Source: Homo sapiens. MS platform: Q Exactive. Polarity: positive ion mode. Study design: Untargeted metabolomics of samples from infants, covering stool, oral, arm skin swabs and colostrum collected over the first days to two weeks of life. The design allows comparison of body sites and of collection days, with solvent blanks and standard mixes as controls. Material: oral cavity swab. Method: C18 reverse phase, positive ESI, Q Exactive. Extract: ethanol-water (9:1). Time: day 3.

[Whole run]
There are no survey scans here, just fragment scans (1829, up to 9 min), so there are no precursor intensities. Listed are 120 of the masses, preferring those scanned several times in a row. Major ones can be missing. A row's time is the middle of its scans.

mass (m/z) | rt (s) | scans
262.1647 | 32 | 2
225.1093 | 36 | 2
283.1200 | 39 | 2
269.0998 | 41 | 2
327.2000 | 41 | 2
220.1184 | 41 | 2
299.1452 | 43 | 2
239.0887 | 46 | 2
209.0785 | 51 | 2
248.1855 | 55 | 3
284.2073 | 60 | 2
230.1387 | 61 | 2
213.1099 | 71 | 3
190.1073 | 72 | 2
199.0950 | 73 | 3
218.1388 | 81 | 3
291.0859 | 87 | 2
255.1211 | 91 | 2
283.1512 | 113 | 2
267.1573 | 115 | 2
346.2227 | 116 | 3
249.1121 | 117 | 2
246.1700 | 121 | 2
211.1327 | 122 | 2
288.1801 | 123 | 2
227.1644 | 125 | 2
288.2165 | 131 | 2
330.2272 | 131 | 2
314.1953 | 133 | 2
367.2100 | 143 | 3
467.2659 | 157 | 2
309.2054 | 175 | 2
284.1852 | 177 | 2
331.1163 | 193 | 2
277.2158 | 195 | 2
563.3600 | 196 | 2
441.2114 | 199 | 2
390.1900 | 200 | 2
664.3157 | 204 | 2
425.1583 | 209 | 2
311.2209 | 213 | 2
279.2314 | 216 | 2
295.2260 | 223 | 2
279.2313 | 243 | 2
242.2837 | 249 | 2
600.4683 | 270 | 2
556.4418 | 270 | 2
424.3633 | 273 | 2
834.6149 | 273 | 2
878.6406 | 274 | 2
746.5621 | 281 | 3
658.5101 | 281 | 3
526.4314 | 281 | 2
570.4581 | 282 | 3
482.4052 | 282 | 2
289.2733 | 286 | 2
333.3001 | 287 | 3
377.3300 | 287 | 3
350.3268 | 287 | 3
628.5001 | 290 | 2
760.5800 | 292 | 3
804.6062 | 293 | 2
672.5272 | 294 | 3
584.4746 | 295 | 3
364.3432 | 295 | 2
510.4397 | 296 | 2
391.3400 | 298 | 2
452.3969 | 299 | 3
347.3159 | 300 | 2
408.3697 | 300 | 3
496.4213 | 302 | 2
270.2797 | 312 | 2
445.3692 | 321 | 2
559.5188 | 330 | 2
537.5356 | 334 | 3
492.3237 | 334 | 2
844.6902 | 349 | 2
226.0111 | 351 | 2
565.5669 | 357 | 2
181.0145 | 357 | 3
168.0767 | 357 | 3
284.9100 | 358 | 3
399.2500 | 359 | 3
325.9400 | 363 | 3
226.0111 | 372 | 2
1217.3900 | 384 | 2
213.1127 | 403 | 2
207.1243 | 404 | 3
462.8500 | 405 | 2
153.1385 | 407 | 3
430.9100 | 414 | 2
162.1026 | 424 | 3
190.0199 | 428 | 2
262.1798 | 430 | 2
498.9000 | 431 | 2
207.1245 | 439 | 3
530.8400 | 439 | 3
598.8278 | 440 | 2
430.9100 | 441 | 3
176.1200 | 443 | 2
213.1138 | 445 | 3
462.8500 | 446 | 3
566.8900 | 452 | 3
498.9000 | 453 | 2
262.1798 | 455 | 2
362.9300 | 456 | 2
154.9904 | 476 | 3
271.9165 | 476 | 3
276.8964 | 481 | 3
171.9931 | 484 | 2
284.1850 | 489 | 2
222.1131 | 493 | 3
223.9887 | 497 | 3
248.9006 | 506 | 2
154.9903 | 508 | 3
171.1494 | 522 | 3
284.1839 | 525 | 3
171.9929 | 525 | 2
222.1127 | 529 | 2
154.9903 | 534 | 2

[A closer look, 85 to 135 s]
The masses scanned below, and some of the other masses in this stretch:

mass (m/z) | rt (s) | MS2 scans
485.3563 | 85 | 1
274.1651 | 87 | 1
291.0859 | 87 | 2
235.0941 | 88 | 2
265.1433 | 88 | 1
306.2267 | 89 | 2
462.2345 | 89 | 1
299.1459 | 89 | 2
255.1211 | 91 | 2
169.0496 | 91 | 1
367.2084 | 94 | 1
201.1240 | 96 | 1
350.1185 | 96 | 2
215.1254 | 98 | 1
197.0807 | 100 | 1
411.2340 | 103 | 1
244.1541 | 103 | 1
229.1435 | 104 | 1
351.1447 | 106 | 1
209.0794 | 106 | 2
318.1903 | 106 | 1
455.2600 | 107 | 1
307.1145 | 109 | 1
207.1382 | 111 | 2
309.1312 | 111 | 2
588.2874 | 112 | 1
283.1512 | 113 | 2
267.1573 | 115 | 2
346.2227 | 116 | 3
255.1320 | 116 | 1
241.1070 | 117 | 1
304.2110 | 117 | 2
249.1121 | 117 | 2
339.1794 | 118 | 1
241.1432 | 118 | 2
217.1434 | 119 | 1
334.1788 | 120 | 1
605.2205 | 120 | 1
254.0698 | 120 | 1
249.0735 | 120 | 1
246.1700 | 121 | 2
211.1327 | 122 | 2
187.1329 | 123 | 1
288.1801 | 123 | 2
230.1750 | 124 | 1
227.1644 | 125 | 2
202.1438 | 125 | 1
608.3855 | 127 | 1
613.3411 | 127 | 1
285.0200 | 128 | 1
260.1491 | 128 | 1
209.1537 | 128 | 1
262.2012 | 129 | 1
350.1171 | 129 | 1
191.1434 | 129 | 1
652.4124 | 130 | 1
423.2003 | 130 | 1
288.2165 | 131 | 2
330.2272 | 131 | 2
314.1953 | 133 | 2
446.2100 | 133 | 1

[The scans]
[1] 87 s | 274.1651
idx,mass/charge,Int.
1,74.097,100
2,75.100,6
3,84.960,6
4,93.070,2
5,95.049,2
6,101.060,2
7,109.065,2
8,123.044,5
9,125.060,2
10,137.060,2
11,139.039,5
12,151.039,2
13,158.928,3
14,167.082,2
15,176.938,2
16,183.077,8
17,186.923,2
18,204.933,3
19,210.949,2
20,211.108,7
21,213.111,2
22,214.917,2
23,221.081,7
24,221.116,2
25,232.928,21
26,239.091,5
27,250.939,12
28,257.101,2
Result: The ion is C13H24NO5+. Confidence 0.96.
Peaks:
123.044 C7H7O2+
139.039 C7H7O3+

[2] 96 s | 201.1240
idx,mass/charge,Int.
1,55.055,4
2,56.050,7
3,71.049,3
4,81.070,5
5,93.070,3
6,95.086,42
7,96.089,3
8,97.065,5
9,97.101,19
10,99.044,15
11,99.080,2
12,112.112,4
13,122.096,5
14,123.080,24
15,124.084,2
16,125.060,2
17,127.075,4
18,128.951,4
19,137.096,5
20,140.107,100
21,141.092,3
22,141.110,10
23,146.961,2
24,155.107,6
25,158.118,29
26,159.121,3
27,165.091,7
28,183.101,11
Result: The ion is C9H17N2O3+. Confidence 1.00.
Peaks:
55.055 C4H7+ loss of C5H10N2O3
56.050 C3H6N+ loss of C6H11NO3
81.070 C6H9+ loss of C3H8N2O3
95.086 C7H11+ loss of C2H6N2O3
97.065 C6H9O+ loss of C3H8N2O2
97.101 C7H13+ loss of C2H4N2O3
99.044 C5H7O2+ loss of C4H10N2O
112.112 C7H14N+ loss of C2H3NO3
122.096 C8H12N+ loss of CH5NO3
123.080 C8H11O+ loss of CH6N2O2
140.107 C8H14NO+ loss of CH3NO2
158.118 C8H16NO2+ loss of HNCO

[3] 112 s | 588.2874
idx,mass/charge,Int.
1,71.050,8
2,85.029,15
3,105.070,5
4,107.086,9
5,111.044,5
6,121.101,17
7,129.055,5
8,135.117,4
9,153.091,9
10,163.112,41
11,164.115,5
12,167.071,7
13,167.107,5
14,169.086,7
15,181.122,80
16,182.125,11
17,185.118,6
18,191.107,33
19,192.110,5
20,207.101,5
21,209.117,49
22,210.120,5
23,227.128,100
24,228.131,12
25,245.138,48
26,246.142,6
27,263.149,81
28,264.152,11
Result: The ion is C24H46NO15+. Confidence 0.93.
Peaks:
71.050 C4H7O+
85.029 C4H5O2+
105.070 C8H9+
107.086 C8H11+
111.044 C6H7O2+
121.101 C9H13+
129.055 C6H9O3+
135.117 C10H15+
153.091 C9H13O2+
163.112 C11H15O+
167.071 C9H11O3+
167.107 C10H15O2+
169.086 C9H13O3+
181.122 C11H17O2+
185.118 C10H17O3+
191.107 C12H15O2+
207.101 C12H15O3+
209.117 C12H17O3+
227.128 C12H19O4+
245.138 C12H21O5+
263.149 C12H23O6+

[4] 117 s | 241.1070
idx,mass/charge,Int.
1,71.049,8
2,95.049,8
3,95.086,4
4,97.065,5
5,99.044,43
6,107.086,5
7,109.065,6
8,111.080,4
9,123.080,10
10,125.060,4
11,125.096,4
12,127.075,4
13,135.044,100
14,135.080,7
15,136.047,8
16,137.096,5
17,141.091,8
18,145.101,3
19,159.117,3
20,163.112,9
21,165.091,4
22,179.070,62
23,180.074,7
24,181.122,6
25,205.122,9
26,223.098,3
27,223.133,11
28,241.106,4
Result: C12H17O5+; most likely C12H16O5 as [M+H]+. No structure assigned. Confidence 1.00. Likely class: Benzene and substituted derivatives.
Peaks:
71.049 C4H7O+ loss of C8H10O4
95.049 C6H7O+ loss of C6H10O4
97.065 C6H9O+ loss of C6H8O4
99.044 C5H7O2+ loss of C7H10O3
107.086 C8H11+ loss of C4H6O5
109.065 C7H9O+ loss of C5H8O4
123.080 C8H11O+ loss of C4H6O4
125.096 C8H13O+ loss of C4H4O4
127.075 C7H11O2+ loss of C5H6O3
135.044 C8H7O2+ loss of C4H10O3
135.080 C9H11O+ loss of C3H6O4
137.096 C9H13O+ loss of C3H4O4
141.091 C8H13O2+ loss of C4H4O3
163.112 C11H15O+ loss of CH2O4
165.091 C10H13O2+ loss of C2H4O3
179.070 C10H11O3+ loss of C2H6O2
241.106 C12H17O5+ precursor

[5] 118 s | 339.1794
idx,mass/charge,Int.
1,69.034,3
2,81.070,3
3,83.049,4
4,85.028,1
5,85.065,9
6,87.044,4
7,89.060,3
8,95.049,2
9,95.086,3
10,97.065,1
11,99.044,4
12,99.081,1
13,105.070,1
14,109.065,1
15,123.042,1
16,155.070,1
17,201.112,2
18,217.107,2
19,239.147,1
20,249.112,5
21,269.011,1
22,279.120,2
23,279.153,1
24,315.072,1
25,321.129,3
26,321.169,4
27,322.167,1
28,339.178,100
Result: Ion formula probably C18H27O6+. This scan alone may not settle the call. Confidence 0.77.
Peaks:
69.034 C4H5O+
81.070 C6H9+
83.049 C5H7O+
85.028 C4H5O2+
85.065 C5H9O+
87.044 C4H7O2+
89.060 C4H9O2+
95.049 C6H7O+
95.086 C7H11+
97.065 C6H9O+
99.044 C5H7O2+
99.081 C6H11O+
105.070 C8H9+
109.065 C7H9O+
155.070 C8H11O3+ loss of C10H16O3
201.112 C10H17O4+ loss of C8H10O2
217.107 C10H17O5+ loss of C8H10O
249.112 C14H17O4+ loss of C4H10O2
321.169 C18H25O5+ loss of H2O
339.178 C18H27O6+ precursor

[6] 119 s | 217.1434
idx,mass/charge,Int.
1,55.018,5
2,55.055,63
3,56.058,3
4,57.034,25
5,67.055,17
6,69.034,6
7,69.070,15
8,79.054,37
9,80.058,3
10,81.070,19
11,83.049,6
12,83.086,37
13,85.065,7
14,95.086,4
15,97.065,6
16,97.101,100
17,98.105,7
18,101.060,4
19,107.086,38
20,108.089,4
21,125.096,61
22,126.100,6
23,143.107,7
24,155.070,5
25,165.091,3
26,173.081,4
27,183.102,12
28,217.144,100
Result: A weak lead: MG 8:0;O, C11H22O5, [M+H-H2O]+. Confidence 0.78.
Peaks:
55.018 C3H3O+ loss of C8H18O3
55.055 C4H7+ loss of C7H14O4
57.034 C3H5O+ loss of C8H16O3
67.055 C5H7+ loss of C6H14O4
69.034 C4H5O+ loss of C7H16O3
69.070 C5H9+ loss of C6H12O4
79.054 C6H7+
81.070 C6H9+ loss of C5H12O4
83.049 C5H7O+ loss of C6H14O3
83.086 C6H11+ loss of C5H10O4
85.065 C5H9O+ loss of C6H12O3
97.065 C6H9O+ loss of C5H12O3
97.101 C7H13+ loss of C4H8O4
107.086 C8H11+
125.096 C8H13O+ loss of C3H8O3
143.107 C8H15O2+ loss of C3H6O2
155.070 C8H11O3+
173.081 C8H13O4+ loss of C3H8
183.102 C10H15O3+
217.144 C11H21O4+ precursor

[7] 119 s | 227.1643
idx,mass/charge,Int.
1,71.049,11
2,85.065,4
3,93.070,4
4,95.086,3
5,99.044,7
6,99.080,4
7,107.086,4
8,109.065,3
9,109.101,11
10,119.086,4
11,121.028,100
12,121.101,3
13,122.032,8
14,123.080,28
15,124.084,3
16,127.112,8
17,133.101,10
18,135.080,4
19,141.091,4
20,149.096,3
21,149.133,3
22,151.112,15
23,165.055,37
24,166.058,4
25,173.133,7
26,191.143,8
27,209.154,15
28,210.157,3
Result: C13H23O3+; most likely C13H22O3 as [M+H]+. No structure assigned.

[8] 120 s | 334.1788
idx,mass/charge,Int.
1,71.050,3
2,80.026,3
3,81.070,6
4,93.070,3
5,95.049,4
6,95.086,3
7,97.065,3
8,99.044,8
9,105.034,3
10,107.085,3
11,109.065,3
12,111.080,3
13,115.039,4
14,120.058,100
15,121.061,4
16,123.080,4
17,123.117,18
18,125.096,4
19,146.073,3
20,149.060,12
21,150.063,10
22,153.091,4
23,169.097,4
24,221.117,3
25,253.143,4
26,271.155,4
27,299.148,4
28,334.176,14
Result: C16H29ClNO4+; most likely C16H28ClNO4 as [M+H]+. No structure assigned. This scan alone may not settle the call. Confidence 0.71.
Peaks:
81.070 C6H9+
95.049 C6H7O+
99.044 C5H7O2+
115.039 C5H7O3+
120.058 C5H11ClN+
123.080 C8H11O+
123.117 C9H15+
125.096 C8H13O+
149.060 C9H9O2+
334.176 C16H29ClNO4+ precursor

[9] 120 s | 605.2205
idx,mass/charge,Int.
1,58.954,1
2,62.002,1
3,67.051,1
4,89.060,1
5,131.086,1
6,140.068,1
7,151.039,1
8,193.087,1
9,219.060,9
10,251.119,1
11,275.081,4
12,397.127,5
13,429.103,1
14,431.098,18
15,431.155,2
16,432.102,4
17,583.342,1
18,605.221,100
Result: Likely Lyoniresinol 9'-glucoside, COc1cc(C2c3c(cc(OC)c(O)c3OC)CC(CO)C2COC2OC(CO)C(O)C(O)C2O)cc(OC)c1O or a close isomer (C28H38O13, [M+Na]+). Confidence 0.75.
Candidates for C28H38O13 [M+Na]+, with the chance of each:
Lyoniresinol 9'-glucoside, COc1cc(C2c3c(cc(OC)c(O)c3OC)CC(CO)C2COC2OC(CO)C(O)C(O)C2O)cc(OC)c1O 47%
Lyoniresinol 9-glucoside, COc1cc(C2c3c(cc(OC)c(O)c3OC)CC(COC3OC(CO)C(O)C(O)C3O)C2CO)cc(OC)c1O 4%
other 49%
Peaks:
89.060 C4H9O2+
131.086 C10H11+
151.039 C8H7O3+
193.087 C11H13O3+
397.127 C20H22NaO7+
431.098 C19H20NaO10+ loss of C9H18O3
605.221 C28H38NaO13+ precursor

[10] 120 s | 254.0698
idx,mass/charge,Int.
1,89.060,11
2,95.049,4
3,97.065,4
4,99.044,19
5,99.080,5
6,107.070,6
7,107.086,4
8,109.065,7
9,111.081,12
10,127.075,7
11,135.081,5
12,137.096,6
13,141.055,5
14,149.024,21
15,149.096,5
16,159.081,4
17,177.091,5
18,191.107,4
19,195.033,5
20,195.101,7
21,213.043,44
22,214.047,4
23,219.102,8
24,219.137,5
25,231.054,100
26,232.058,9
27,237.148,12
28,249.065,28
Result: Likely metal adduct ion. Confidence 0.54.

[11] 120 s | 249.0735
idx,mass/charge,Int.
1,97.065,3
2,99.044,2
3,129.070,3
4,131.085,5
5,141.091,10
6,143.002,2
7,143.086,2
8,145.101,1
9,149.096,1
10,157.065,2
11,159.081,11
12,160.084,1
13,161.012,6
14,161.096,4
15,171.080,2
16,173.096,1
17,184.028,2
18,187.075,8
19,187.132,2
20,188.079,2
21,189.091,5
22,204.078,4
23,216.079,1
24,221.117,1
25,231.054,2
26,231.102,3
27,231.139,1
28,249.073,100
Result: Ion formula probably C11H14NaO5+. This scan alone may not settle the call.

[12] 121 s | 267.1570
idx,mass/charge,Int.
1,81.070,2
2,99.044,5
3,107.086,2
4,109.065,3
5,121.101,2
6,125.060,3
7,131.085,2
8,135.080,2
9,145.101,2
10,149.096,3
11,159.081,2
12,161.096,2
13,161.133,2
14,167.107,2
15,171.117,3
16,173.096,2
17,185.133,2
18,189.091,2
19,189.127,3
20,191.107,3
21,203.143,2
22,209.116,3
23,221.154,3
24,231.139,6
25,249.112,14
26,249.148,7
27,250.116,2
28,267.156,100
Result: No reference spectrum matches. Formula: undetermined. Precursor loses H2O to 249.148. By mass alone: 131.085 C10H11+, 81.070 C6H9+.

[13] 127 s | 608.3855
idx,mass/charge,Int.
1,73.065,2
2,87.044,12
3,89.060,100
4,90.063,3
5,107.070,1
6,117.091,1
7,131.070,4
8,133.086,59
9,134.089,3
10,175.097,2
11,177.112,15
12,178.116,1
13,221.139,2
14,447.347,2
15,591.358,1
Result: [M+NH4]+ of C26H54O14. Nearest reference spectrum HO-PEG13-OH, OCCOCCOCCOCCOCCOCCOCCOCCOCCOCCOCCOCCOCCO; the fit is partial, so an isomer is as likely.
Peaks:
73.065 C4H9O+
87.044 C4H7O2+
89.060 C4H9O2+
117.091 C6H13O2+
133.086 C6H13O3+
177.112 C8H17O4+
221.139 C10H21O5+

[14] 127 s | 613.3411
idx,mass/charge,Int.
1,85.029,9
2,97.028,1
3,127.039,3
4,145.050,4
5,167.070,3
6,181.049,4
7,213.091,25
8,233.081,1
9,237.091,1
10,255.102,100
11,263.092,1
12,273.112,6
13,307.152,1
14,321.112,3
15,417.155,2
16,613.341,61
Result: Appears at about the same time as scan 13, and the two masses fit one molecule, C26H54O14, as [M+NH4]+ there and [M+Na]+ here. HO-PEG13-OH, OCCOCCOCCOCCOCCOCCOCCOCCOCCOCCOCCOCCOCCO; C26H54O14, [M+Na]+. No standard was run. This ion alone may not settle the call. Confidence 0.90.
Peaks:
85.029 C4H5O2+
145.050 C6H9O4+
181.049 C9H9O4+
213.091 C14H13O2+
255.102 C16H15O3+
273.112 C16H17O4+
613.341 C26H54NaO14+ precursor

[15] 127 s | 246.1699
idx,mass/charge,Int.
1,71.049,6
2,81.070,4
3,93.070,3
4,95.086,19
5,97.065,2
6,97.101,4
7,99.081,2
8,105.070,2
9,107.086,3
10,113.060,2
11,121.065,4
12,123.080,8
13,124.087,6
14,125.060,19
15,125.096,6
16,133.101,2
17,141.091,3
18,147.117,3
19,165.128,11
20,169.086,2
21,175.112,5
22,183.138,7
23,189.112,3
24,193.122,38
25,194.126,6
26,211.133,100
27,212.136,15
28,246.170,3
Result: C12H24NO4+; most likely C12H20O4 as [M+NH4]+. No structure assigned. Confidence 0.97.
Peaks:
71.049 C4H7O+ loss of C8H17NO3
81.070 C6H9+ loss of C6H15NO4
95.086 C7H11+ loss of C5H13NO4
121.065 C8H9O+
123.080 C8H11O+
125.060 C7H9O2+
125.096 C8H13O+ loss of C4H11NO3
165.128 C11H17O+
175.112 C12H15O+
183.138 C11H19O2+ loss of CH5NO2
193.122 C12H17O2+ loss of 2 H2O + NH3
211.133 C12H19O3+ loss of H2O + NH3
246.170 C12H24NO4+ precursor

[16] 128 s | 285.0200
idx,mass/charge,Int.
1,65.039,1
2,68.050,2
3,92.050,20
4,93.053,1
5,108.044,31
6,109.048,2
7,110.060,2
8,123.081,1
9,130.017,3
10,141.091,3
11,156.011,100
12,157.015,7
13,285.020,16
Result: C10H9ClN4O2S, seen as [M+H]+. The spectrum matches Sulfachloropyridazine, Nc1ccc(S(=O)(=O)Nc2ccc(Cl)nn2)cc1 (MSI level 2). The spectrum does not separate it from Sulfaclozine (Nc1ccc(S(=O)(=O)Nc2cncc(Cl)n2)cc1). (Benzene and substituted derivatives).
Peaks:
65.039 C5H5+
68.050 C4H6N+
92.050 C6H6N+ loss of C4H4ClN3O2S
108.044 C6H6NO+ loss of C4H4ClN3OS
110.060 C6H8NO+ loss of C4H2ClN3OS
130.017 C4H5ClN3+ loss of C6H5NO2S
156.011 C6H6NO2S+ loss of C4H4ClN3
285.020 C10H10ClN4O2S+ precursor

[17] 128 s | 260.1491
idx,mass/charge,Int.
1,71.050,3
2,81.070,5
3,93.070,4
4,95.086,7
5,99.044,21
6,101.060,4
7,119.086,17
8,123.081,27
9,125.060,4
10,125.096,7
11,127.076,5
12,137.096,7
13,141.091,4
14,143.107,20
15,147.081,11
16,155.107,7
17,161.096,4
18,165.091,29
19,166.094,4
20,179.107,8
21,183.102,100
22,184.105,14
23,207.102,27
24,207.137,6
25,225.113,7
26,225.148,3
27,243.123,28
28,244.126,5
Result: The ion is C12H22NO5+. Confidence 1.00.
Peaks:
81.070 C6H9+ loss of C6H13NO5
93.070 C7H9+ loss of C5H13NO5
95.086 C7H11+ loss of C5H11NO5
99.044 C5H7O2+ loss of C7H15NO3
119.086 C9H11+
123.081 C8H11O+ loss of C4H11NO4
125.096 C8H13O+ loss of C4H9NO4
127.076 C7H11O2+ loss of C5H11NO3
137.096 C9H13O+ loss of C3H9NO4
143.107 C8H15O2+ loss of C4H7NO3
147.081 C10H11O+
155.107 C9H15O2+ loss of C3H7NO3
161.096 C11H13O+
165.091 C10H13O2+
179.107 C11H15O2+
183.102 C10H15O3+ loss of C2H7NO2
207.102 C12H15O3+ loss of 2 H2O + NH3
225.113 C12H17O4+ loss of H2O + NH3
243.123 C12H19O5+ loss of NH3

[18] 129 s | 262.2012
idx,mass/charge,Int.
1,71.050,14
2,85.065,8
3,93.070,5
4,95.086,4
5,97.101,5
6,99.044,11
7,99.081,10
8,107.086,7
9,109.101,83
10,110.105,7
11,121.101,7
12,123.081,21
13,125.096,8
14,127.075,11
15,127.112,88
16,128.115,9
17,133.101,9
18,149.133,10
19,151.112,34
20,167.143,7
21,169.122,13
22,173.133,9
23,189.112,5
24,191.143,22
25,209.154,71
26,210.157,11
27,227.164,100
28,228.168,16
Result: C13H28NO4+; most likely C13H24O4 as [M+NH4]+. No structure assigned. Confidence 0.99.
Candidates for C13H24O4 [M+NH4]+, with the chance of each:
CC(=O)CCC(O)C1(C)CCC(C(C)(C)O)O1 11%
other 89%
Peaks:
71.050 C4H7O+ loss of C9H21NO3
85.065 C5H9O+ loss of C8H19NO3
93.070 C7H9+
95.086 C7H11+
97.101 C7H13+ loss of C6H15NO4
99.044 C5H7O2+
99.081 C6H11O+ loss of C7H17NO3
107.086 C8H11+
109.101 C8H13+
121.101 C9H13+
123.081 C8H11O+
125.096 C8H13O+
127.075 C7H11O2+
127.112 C8H15O+ loss of C5H13NO3
133.101 C10H13+
149.133 C11H17+
151.112 C10H15O+
167.143 C11H19O+
169.122 C10H17O2+
173.133 C13H17+
189.112 C9H17O4+ loss of C4H11N
191.143 C13H19O+
209.154 C13H21O2+ loss of 2 H2O + NH3
227.164 C13H23O3+ loss of H2O + NH3

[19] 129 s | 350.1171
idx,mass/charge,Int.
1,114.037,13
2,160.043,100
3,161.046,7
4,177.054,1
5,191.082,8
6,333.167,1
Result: C16H20N3O4S+; most likely C16H19N3O4S as [M+H]+. No structure assigned. Confidence 1.00.
Peaks:
114.037 C5H8NS+
160.043 C6H10NO2S+ loss of C10H10N2O2
191.082 C10H11N2O2+ loss of C6H9NO2S

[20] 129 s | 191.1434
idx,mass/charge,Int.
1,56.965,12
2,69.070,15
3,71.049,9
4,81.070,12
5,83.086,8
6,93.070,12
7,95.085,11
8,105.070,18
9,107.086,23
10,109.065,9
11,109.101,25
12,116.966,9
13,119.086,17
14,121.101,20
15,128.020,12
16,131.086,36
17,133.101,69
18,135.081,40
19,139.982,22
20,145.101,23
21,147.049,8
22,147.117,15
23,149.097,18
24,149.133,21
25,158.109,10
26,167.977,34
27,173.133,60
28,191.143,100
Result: Comes out with scan 7, and together they fit one molecule, C13H22O3, as [M+H]+ there and [M+H-2H2O]+ here. The ion is then C13H19O+.
Peaks:
69.070 C5H9+ loss of C8H10O
71.049 C4H7O+ loss of C9H12
81.070 C6H9+ loss of C7H10O
83.086 C6H11+ loss of C7H8O
93.070 C7H9+ loss of C6H10O
95.085 C7H11+ loss of C6H8O
105.070 C8H9+ loss of C5H10O
107.086 C8H11+ loss of C5H8O
109.065 C7H9O+ loss of C6H10
109.101 C8H13+ loss of C5H6O
119.086 C9H11+ loss of C4H8O
121.101 C9H13+ loss of C4H6O
131.086 C10H11+ loss of C3H8O
133.101 C10H13+ loss of C3H6O
135.081 C9H11O+ loss of C4H8
145.101 C11H13+ loss of C2H6O
147.117 C11H15+ loss of C2H4O
149.097 C10H13O+ loss of C3H6
149.133 C11H17+ loss of C2H2O
158.109 C12H14+•
173.133 C13H17+ loss of H2O
191.143 C13H19O+ precursor

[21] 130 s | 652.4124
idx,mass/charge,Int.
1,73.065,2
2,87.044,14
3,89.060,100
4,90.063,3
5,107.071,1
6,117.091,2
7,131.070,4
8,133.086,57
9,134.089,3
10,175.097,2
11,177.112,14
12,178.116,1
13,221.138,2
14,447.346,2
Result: [M+NH4]+ of C28H58O15. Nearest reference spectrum HO-PEG14-OH, OCCOCCOCCOCCOCCOCCOCCOCCOCCOCCOCCOCCOCCOCCO; the fit is partial, so an isomer is as likely.
Peaks:
73.065 C4H9O+
87.044 C4H7O2+
89.060 C4H9O2+
117.091 C6H13O2+
131.070 C6H11O3+
133.086 C6H13O3+
175.097 C8H15O4+
177.112 C8H17O4+
221.138 C10H21O5+

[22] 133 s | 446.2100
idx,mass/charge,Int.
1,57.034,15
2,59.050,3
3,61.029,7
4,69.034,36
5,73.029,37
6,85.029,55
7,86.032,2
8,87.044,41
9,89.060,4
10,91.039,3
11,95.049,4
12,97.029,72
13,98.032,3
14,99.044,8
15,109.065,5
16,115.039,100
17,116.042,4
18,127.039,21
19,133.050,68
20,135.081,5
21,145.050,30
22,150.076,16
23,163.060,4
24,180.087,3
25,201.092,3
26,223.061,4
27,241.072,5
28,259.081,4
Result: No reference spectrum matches. Formula: undetermined. By mass alone: 115.039 C5H7O3+, 87.044 C4H7O2+, 85.029 C4H5O2+, 73.029 C3H5O2+, 69.034 C4H5O+, 61.029 C2H5O2+, 57.034 C3H5O+.

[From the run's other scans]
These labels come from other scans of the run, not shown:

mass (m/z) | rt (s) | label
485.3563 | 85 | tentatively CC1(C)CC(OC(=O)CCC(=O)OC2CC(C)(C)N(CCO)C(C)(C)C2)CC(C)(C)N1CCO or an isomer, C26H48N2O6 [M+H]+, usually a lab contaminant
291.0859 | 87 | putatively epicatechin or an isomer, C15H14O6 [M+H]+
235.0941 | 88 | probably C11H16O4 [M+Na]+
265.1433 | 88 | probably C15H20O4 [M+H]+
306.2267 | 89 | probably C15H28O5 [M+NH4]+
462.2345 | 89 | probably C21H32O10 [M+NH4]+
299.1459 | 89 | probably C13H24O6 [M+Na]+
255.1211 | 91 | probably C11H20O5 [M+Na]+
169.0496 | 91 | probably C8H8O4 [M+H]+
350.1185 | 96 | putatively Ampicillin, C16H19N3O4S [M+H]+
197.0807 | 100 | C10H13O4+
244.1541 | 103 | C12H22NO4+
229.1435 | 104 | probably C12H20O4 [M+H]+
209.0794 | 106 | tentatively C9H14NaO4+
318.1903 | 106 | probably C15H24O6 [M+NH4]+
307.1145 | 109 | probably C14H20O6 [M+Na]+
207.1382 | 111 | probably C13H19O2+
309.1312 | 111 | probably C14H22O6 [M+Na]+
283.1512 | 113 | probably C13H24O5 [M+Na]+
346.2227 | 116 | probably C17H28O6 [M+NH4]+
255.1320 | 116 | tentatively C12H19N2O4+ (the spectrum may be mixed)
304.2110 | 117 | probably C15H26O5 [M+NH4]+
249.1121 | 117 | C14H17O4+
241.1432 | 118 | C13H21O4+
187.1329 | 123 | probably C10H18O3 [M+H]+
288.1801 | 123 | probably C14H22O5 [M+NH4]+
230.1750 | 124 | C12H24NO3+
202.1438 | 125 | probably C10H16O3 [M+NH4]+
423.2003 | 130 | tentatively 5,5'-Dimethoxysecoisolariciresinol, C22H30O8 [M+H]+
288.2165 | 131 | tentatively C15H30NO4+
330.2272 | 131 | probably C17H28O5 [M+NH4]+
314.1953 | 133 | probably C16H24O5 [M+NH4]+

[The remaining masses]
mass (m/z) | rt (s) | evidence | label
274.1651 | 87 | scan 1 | C13H24NO5+
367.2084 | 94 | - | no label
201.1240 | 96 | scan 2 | C9H17N2O3+
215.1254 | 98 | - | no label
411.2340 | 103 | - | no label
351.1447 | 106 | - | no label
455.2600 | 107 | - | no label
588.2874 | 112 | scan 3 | C24H46NO15+
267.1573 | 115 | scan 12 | no label
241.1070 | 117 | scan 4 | probably C12H16O5 [M+H]+
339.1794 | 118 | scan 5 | tentatively C18H27O6+
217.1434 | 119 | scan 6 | tentatively MG 8:0;O, C11H22O5 [M+H-H2O]+
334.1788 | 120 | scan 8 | probably C16H28ClNO4 [M+H]+
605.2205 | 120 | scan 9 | likely Lyoniresinol 9'-glucoside or an isomer, C28H38O13 [M+Na]+
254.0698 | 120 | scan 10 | probably a metal adduct ion
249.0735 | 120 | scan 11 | tentatively C11H14NaO5+
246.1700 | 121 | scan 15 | probably C12H20O4 [M+NH4]+
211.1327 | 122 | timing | probably [M+H-H2O]+ of the molecule that gives 246.1700 (C12H20O4)
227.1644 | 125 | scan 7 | probably C13H22O3 [M+H]+
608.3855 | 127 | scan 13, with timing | probably [M+NH4]+ of the molecule that gives 613.3411 (likely HO-PEG13-OH), usually a lab contaminant
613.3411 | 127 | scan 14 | likely HO-PEG13-OH, C26H54O14 [M+Na]+, usually a lab contaminant
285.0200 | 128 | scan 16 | putatively Sulfachloropyridazine or an isomer, C10H9ClN4O2S [M+H]+, often an added standard
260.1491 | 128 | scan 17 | C12H22NO5+
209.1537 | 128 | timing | probably [M+H-H2O]+ of the molecule that gives 227.1644 (C13H22O3)
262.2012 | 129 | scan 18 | probably C13H24O4 [M+NH4]+
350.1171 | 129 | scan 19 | probably C16H19N3O4S [M+H]+
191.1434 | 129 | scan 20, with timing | probably [M+H-2H2O]+ of the molecule that gives 227.1644 (C13H22O3)
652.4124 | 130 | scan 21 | tentatively HO-PEG14-OH or an isomer, C28H58O15 [M+NH4]+, usually a lab contaminant
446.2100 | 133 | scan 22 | no label

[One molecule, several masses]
- At 121 s, 2 masses probably come from one molecule, C12H20O4: 246.1700 [M+NH4]+ and 211.1327 [M+H-H2O]+.
- At 125 s, 3 masses probably come from one molecule, C13H22O3: 227.1644 [M+H]+, 209.1537 [M+H-H2O]+ and 191.1434 [M+H-2H2O]+.
- At 127 s, 2 masses probably come from one molecule, likely HO-PEG13-OH (C26H54O14), usually a lab contaminant: 613.3411 [M+Na]+ and 608.3855 [M+NH4]+.